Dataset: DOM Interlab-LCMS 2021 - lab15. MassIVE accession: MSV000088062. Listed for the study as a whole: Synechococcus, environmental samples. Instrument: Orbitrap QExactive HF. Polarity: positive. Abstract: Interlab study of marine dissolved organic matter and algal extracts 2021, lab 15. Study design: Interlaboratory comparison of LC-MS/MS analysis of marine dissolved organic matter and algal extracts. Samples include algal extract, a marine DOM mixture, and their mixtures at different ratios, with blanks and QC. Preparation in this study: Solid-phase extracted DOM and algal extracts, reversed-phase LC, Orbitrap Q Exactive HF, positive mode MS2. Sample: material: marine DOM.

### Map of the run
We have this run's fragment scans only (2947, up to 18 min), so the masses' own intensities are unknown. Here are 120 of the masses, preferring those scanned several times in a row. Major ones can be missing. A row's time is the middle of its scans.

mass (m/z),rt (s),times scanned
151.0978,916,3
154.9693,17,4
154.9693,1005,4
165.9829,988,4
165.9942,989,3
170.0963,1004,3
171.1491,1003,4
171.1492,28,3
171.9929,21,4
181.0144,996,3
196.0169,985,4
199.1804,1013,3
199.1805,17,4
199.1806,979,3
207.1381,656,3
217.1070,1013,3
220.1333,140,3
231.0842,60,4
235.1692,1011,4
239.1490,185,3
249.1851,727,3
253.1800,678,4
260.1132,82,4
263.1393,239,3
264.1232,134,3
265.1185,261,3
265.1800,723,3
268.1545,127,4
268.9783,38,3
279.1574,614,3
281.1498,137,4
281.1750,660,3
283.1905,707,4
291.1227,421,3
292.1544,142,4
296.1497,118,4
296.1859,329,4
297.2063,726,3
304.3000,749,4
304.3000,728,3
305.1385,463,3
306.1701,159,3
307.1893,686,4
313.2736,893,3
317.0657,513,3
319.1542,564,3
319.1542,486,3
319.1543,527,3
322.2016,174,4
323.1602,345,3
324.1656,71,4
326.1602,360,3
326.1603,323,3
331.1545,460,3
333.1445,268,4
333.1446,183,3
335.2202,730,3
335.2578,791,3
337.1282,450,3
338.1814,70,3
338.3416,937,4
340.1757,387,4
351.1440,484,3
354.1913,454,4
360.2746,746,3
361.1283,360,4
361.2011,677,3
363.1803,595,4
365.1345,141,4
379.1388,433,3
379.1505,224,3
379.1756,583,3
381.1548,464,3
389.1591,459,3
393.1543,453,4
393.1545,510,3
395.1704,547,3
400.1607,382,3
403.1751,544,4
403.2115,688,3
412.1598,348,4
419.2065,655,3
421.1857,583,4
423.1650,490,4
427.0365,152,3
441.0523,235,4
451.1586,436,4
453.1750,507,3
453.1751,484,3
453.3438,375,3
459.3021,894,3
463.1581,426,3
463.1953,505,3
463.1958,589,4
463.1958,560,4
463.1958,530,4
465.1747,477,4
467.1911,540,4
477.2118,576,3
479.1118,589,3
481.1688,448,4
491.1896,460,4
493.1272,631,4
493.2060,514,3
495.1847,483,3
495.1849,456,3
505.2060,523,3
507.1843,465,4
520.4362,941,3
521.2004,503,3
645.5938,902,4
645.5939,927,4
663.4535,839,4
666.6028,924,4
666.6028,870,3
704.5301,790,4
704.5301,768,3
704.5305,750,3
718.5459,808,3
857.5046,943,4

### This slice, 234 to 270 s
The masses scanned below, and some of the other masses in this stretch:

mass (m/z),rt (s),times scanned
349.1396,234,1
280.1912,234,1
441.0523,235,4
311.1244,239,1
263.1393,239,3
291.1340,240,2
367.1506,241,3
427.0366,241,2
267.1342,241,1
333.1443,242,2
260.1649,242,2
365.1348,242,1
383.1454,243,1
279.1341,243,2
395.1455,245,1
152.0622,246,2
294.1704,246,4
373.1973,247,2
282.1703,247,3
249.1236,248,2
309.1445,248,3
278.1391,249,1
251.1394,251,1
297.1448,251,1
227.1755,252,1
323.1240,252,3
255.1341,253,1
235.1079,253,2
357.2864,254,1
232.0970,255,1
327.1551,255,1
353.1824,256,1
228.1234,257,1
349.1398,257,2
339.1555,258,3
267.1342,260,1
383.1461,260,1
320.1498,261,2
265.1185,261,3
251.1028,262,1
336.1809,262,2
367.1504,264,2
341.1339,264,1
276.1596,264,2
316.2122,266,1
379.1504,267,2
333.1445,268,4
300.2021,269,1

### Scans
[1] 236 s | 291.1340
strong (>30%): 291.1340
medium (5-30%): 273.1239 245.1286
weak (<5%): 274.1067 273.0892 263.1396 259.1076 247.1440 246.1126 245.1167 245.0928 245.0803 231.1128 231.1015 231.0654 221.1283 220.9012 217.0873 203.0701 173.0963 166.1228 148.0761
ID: Composition C15H19N2O4+; not identified further. Estimated probability 0.99.
Peaks:
- 291.1340 C15H19N2O4+ (precursor)
- 273.1239 C15H17N2O3+
- 263.1396 C14H19N2O3+
- 247.1440 C14H19N2O2+
- 246.1126 C14H16NO3+
- 245.1286 C14H17N2O2+
- 245.0928 C13H13N2O3+
- 231.1128 C13H15N2O2+
- 231.1015 C14H15O3+
- 231.0654 C13H11O4+
- 221.1283 C12H17N2O2+
- 217.0873 C13H13O3+
- 203.0701 C12H11O3+
- 173.0963 C12H13O+
- 166.1228 C10H16NO+
- 148.0761 C9H10NO+

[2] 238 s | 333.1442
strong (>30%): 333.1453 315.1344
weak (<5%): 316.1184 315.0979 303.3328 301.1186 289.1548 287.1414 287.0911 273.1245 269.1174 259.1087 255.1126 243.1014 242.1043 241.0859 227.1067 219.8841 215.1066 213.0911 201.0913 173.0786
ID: Composition C17H21N2O5+; not identified further. Estimated probability 1.00.
Peaks:
- 333.1453 C17H21N2O5+ (precursor)
- 316.1184 C17H18NO5+
- 315.1344 C17H19N2O4+
- 301.1186 C16H17N2O4+
- 289.1548 C16H21N2O3+
- 273.1245 C15H17N2O3+
- 259.1087 C14H15N2O3+
- 241.0859 C15H13O3+
- 213.0911 C14H13O2+
- 201.0913 C13H13O2+

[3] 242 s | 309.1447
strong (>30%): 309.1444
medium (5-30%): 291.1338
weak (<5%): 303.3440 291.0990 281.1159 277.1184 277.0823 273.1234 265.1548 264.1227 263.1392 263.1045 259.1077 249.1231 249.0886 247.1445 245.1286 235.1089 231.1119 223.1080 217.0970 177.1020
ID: Ion formula probably C15H21N2O5+.

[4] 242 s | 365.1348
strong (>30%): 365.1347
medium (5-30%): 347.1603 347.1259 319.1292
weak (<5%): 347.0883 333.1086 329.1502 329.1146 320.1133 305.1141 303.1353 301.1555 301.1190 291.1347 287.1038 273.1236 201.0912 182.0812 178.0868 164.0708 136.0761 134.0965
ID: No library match. No formula scored well. Mass differences fit H2O to 347.1259, CH4O to 333.1086, CH2O2 to 319.1292, CH2O2 + H2O to 301.1190. By mass alone: 136.0761 C8H10NO+, 134.0965 C9H12N+.

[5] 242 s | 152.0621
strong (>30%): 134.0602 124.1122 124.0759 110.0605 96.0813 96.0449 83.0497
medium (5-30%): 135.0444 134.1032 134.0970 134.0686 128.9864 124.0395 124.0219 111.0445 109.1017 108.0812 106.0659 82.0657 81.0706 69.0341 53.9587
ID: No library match. No formula scored well.

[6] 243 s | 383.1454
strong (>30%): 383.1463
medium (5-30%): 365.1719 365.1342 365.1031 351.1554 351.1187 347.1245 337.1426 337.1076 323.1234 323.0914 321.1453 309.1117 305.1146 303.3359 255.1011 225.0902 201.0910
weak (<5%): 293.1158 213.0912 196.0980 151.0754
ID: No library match. No formula scored well. Mass differences fit 2 H2O to 347.1245.

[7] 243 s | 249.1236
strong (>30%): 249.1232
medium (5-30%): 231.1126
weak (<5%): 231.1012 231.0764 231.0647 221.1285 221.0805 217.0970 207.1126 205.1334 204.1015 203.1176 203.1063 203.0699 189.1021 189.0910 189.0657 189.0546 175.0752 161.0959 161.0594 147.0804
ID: Composition C13H17N2O3+; not identified further.

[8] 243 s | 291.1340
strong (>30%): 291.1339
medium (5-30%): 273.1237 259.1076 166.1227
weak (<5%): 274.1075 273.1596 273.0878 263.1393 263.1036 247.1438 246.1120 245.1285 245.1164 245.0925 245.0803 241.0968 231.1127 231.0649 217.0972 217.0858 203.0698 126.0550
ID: Composition C15H19N2O4+; not identified further. Estimated probability 0.99.
Peaks:
- 291.1339 C15H19N2O4+ (precursor)
- 274.1075 C15H16NO4+
- 273.1237 C15H17N2O3+
- 263.1393 C14H19N2O3+
- 263.1036 C13H15N2O4+
- 245.1285 C14H17N2O2+
- 245.0925 C13H13N2O3+
- 231.1127 C13H15N2O2+
- 217.0972 C12H13N2O2+
- 217.0858 C13H13O3+
- 166.1227 C10H16NO+
- 126.0550 C6H8NO2+

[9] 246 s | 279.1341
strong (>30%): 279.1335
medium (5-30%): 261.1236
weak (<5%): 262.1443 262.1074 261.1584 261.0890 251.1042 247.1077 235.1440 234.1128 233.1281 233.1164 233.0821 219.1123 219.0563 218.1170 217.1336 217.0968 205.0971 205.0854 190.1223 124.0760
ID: Ion formula probably C14H19N2O4+. Estimated probability 0.90.
Peaks:
- 279.1335 C14H19N2O4+ (precursor)
- 262.1074 C14H16NO4+
- 261.1236 C14H17N2O3+
- 251.1042 C12H15N2O4+
- 247.1077 C13H15N2O3+
- 235.1440 C13H19N2O2+
- 234.1128 C13H16NO3+
- 233.0821 C13H13O4+
- 217.1336 C13H17N2O+
- 205.0971 C11H13N2O2+
- 124.0760 C7H10NO+

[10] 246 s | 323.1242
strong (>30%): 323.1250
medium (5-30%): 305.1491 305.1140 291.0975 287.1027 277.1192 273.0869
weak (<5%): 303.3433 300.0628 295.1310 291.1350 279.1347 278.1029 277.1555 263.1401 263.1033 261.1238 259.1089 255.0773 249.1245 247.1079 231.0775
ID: Ion formula probably C15H19N2O6+. Estimated probability 0.53.
Peaks:
- 323.1250 C15H19N2O6+ (precursor)
- 305.1140 C15H17N2O5+
- 295.1310 C14H19N2O5+
- 291.0975 C14H15N2O5+
- 287.1027 C15H15N2O4+
- 279.1347 C14H19N2O4+
- 278.1029 C14H16NO5+
- 277.1192 C14H17N2O4+
- 263.1033 C13H15N2O4+
- 261.1238 C14H17N2O3+
- 259.1089 C14H15N2O3+
- 255.0773 C14H11N2O3+
- 249.1245 C13H17N2O3+
- 247.1079 C13H15N2O3+
- 231.0775 C12H11N2O3+

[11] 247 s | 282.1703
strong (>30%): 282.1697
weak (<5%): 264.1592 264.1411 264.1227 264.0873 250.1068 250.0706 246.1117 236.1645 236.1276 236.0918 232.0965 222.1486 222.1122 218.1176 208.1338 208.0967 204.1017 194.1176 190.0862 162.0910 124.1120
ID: Ion C15H24NO4+, likely [M+H]+ of C15H23NO4; structure open.

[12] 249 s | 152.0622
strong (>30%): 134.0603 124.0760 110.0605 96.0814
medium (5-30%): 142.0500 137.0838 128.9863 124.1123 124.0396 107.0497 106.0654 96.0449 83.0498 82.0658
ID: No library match. No formula scored well.

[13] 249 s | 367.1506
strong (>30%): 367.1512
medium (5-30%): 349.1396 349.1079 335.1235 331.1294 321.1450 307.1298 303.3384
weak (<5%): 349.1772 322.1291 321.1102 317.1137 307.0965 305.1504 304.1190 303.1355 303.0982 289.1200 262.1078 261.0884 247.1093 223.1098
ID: Ion C17H23N2O7+, likely [M+H]+ of C17H22N2O7; structure open. A better scan would help confirm this. Estimated probability 0.73.
Peaks:
- 367.1512 C17H23N2O7+ (precursor)
- 349.1396 C17H21N2O6+
- 331.1294 C17H19N2O5+
- 322.1291 C16H20NO6+
- 321.1450 C16H21N2O5+
- 321.1102 C15H17N2O6+
- 317.1137 C16H17N2O5+
- 307.1298 C15H19N2O5+
- 305.1504 C16H21N2O4+
- 304.1190 C16H18NO5+
- 303.1355 C16H19N2O4+
- 303.0982 C15H15N2O5+
- 289.1200 C15H17N2O4+
- 262.1078 C14H16NO4+
- 261.0884 C13H13N2O4+
- 247.1093 C13H15N2O3+

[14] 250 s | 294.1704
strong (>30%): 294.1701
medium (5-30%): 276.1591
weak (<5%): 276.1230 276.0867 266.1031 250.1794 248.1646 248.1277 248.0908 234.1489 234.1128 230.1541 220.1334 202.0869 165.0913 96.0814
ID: Composition C16H24NO4+; not identified further.

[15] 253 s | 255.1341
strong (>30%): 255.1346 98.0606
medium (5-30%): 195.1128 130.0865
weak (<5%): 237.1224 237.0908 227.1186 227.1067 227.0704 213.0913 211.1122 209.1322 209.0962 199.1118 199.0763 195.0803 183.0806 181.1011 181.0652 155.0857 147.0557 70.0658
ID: Ion C12H19N2O4+, likely [M+H]+ of C12H18N2O4; structure open. Estimated probability 0.90. Likely class: Carboxylic acids and derivatives.
Peaks:
- 255.1346 C12H19N2O4+ (precursor)
- 195.1128 C10H15N2O2+
- 130.0865 C6H12NO2+
- 98.0606 C5H8NO+
- 70.0658 C4H8N+
Chance of each structure for C12H18N2O4 [M+H]+:
- COC(=O)C1CCCN1C(=O)C1CCCC(=O)N1 (0.10)
- other (0.90)

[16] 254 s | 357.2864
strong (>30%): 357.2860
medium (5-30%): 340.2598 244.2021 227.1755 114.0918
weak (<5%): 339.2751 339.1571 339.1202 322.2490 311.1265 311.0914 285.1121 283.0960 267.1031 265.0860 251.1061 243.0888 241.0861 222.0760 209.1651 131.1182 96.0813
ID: Ion C18H37N4O3+, likely [M+H]+ of C18H36N4O3; structure open. Estimated probability 0.92.
Peaks:
- 357.2860 C18H37N4O3+ (precursor)
- 340.2598 C18H34N3O3+
- 322.2490 C18H32N3O2+
- 244.2021 C12H26N3O2+
- 227.1755 C12H23N2O2+
- 209.1651 C12H21N2O+
- 131.1182 C6H15N2O+
- 114.0918 C6H12NO+
- 96.0813 C6H10N+
Chance of each structure for C18H36N4O3 [M+H]+:
- NCCCCCC(=O)NCCCCCC(=O)NCCCCCC(N)=O (in silico) (0.21)
- other (0.79)

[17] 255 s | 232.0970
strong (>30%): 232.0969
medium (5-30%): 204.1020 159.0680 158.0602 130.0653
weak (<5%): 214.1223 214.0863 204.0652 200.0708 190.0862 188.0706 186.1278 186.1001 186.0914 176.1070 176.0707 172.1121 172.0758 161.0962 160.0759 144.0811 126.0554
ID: Ion C13H14NO3+, likely [M+H]+ of C13H13NO3; structure open. Estimated probability 0.71.
Peaks:
- 232.0969 C13H14NO3+ (precursor)
- 214.0863 C13H12NO2+
- 204.1020 C12H14NO2+
- 200.0708 C12H10NO2+
- 190.0862 C11H12NO2+
- 188.0706 C11H10NO2+
- 186.0914 C12H12NO+
- 176.1070 C11H14NO+
- 176.0707 C10H10NO2+
- 172.0758 C11H10NO+
- 161.0962 C11H13O+
- 160.0759 C10H10NO+
- 159.0680 C10H9NO+•
- 158.0602 C10H8NO+
- 144.0811 C10H10N+
- 130.0653 C9H8N+
- 126.0554 C6H8NO2+

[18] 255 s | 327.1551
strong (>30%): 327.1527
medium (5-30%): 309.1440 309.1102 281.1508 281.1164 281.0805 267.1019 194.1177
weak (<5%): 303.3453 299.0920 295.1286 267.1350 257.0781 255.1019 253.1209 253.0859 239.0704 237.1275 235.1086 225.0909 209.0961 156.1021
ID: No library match. No formula scored well. Mass differences fit CH2O2 to 281.1508, C2H4O2 to 267.1350.

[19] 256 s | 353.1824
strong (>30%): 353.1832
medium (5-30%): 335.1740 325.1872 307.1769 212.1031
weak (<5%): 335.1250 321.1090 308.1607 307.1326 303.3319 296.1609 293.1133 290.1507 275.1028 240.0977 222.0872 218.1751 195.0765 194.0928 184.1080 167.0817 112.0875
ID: Composition C16H25N4O5+; not identified further. Estimated probability 1.00.
Peaks:
- 353.1832 C16H25N4O5+ (precursor)
- 335.1740 C16H23N4O4+
- 325.1872 C15H25N4O4+
- 308.1607 C15H22N3O4+
- 307.1769 C15H23N4O3+
- 296.1609 C14H22N3O4+
- 222.0872 C10H12N3O3+
- 212.1031 C9H14N3O3+
- 195.0765 C9H11N2O3+
- 184.1080 C8H14N3O2+
- 167.0817 C8H11N2O2+

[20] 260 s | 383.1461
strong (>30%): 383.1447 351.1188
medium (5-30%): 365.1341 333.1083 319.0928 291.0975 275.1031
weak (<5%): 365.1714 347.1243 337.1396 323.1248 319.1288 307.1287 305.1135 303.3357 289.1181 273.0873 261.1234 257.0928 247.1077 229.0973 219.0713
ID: Ion C17H23N2O8+, likely [M+H]+ of C17H22N2O8; structure open. Estimated probability 0.93.
Peaks:
- 383.1447 C17H23N2O8+ (precursor)
- 351.1188 C16H19N2O7+
- 347.1243 C17H19N2O6+
- 337.1396 C16H21N2O6+
- 333.1083 C16H17N2O6+
- 323.1248 C15H19N2O6+
- 319.0928 C15H15N2O6+
- 305.1135 C15H17N2O5+
- 291.0975 C14H15N2O5+
- 275.1031 C14H15N2O4+
- 273.0873 C14H13N2O4+
- 261.1234 C14H17N2O3+
- 257.0928 C14H13N2O3+
- 247.1077 C13H15N2O3+
- 229.0973 C13H13N2O2+

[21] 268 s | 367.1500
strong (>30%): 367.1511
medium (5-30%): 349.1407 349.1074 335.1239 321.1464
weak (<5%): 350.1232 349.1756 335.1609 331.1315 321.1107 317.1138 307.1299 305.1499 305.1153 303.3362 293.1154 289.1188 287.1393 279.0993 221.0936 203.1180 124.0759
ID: Composition C17H23N2O7+; not identified further. A better scan would help confirm this. Estimated probability 0.96.
Peaks:
- 367.1511 C17H23N2O7+ (precursor)
- 349.1407 C17H21N2O6+
- 335.1239 C16H19N2O6+
- 321.1464 C16H21N2O5+
- 317.1138 C16H17N2O5+
- 307.1299 C15H19N2O5+
- 305.1499 C16H21N2O4+
- 305.1153 C15H17N2O5+
- 293.1154 C14H17N2O5+
- 289.1188 C15H17N2O4+
- 287.1393 C16H19N2O3+
- 279.0993 C13H15N2O5+
- 221.0936 C11H13N2O3+
- 203.1180 C12H15N2O+
- 124.0759 C7H10NO+

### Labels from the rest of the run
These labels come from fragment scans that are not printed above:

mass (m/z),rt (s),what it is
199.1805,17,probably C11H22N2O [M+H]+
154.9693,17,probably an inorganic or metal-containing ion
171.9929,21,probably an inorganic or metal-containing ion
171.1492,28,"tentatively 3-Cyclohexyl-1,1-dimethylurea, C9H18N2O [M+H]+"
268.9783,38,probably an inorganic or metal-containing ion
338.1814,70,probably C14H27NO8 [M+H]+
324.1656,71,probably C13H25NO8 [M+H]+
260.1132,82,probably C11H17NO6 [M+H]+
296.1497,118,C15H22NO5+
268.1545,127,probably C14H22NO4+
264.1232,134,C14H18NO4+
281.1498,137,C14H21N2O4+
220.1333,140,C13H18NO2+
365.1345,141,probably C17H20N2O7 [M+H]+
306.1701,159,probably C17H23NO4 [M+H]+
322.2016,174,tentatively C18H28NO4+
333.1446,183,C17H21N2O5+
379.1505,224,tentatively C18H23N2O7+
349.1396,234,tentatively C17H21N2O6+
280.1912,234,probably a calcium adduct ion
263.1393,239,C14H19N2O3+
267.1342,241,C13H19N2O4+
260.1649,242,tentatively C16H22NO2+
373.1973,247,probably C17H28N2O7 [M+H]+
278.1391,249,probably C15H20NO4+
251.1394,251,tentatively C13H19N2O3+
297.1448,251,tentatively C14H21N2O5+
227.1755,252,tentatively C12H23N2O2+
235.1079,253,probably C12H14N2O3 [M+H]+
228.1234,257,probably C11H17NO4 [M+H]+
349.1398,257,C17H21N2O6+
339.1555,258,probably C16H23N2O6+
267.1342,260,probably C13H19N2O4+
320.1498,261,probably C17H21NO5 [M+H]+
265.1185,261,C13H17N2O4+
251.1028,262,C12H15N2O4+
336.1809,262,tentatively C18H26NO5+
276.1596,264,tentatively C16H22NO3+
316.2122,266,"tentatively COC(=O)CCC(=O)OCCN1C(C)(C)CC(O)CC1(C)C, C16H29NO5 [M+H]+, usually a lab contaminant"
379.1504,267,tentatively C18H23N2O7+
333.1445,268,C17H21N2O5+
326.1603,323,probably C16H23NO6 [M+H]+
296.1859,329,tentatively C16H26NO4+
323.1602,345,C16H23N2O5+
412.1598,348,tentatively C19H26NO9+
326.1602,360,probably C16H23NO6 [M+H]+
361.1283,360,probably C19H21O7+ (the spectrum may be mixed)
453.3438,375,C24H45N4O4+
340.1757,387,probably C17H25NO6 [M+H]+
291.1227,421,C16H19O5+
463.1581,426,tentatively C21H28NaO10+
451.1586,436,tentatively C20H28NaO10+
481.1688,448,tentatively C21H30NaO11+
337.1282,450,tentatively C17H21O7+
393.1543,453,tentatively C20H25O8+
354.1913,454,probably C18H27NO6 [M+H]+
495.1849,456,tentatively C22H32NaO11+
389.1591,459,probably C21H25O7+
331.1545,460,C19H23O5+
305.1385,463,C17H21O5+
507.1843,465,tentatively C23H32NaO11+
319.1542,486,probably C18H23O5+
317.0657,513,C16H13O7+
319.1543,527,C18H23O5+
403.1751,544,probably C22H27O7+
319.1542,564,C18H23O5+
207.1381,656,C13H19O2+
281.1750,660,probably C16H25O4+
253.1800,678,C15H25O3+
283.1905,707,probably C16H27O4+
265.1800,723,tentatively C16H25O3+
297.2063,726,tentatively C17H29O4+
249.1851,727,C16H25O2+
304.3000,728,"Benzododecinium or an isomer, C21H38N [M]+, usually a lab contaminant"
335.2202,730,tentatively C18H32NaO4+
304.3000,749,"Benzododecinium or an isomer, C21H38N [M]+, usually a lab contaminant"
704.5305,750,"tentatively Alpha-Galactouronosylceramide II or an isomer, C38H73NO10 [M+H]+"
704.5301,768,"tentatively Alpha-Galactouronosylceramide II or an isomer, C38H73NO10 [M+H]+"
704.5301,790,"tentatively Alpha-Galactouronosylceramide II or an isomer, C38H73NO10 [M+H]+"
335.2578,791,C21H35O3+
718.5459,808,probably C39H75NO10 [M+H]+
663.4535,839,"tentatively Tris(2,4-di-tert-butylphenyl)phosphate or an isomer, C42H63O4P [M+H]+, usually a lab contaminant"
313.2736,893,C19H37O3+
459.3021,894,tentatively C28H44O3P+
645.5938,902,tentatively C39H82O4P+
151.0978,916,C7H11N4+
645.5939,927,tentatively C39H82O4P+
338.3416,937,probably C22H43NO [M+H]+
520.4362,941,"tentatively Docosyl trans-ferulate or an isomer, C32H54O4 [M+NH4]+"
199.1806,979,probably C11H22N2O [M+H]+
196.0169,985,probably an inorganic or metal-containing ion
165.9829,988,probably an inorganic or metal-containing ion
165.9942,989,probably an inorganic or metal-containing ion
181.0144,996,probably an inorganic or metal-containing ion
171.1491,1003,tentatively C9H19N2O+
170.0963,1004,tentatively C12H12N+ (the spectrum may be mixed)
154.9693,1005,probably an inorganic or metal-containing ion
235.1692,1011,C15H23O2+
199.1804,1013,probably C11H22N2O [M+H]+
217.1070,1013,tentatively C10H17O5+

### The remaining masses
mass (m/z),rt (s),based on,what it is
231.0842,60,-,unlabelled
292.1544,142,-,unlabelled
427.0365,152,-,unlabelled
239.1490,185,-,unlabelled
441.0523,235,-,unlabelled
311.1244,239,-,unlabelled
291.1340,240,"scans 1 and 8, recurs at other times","C15H19N2O4+ (perhaps background, or a peak's tail)"
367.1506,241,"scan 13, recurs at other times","probably C17H22N2O7 [M+H]+ (perhaps background, or a peak's tail)"
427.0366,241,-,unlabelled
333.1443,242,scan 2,C17H21N2O5+
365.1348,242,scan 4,unlabelled
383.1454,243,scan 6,unlabelled
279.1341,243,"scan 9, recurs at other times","tentatively C14H19N2O4+ (perhaps background, or a peak's tail)"
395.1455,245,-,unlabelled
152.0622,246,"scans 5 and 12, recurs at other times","unlabelled (perhaps background, or a peak's tail)"
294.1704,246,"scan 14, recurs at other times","probably C16H24NO4+ (perhaps background, or a peak's tail)"
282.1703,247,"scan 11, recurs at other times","probably C15H23NO4 [M+H]+ (perhaps background, or a peak's tail)"
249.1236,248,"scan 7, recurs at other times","probably C13H17N2O3+ (perhaps background, or a peak's tail)"
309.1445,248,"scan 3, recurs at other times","tentatively C15H21N2O5+ (perhaps background, or a peak's tail)"
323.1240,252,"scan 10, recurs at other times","tentatively C15H19N2O6+ (perhaps background, or a peak's tail)"
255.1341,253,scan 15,probably C12H18N2O4 [M+H]+
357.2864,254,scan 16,probably C18H36N4O3 [M+H]+
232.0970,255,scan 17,probably C13H13NO3 [M+H]+
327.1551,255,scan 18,unlabelled
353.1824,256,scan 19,C16H25N4O5+
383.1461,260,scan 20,probably C17H22N2O8 [M+H]+
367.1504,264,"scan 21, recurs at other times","probably C17H23N2O7+ (perhaps background, or a peak's tail)"
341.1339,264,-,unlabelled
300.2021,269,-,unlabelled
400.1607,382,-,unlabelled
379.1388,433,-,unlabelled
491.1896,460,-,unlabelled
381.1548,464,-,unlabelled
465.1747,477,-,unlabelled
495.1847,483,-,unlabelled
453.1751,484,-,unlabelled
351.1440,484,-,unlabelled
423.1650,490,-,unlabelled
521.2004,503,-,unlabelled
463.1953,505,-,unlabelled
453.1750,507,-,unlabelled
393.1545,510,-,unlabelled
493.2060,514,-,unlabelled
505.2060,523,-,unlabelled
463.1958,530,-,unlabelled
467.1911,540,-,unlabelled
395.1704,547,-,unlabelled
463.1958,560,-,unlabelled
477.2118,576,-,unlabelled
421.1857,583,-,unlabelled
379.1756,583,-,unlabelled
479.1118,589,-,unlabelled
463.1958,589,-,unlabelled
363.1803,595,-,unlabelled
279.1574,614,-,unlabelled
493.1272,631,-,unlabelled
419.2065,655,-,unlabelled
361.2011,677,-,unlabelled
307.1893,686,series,"likely an ethoxylated polymer, one of a series 44.026 Da apart in neutral mass"
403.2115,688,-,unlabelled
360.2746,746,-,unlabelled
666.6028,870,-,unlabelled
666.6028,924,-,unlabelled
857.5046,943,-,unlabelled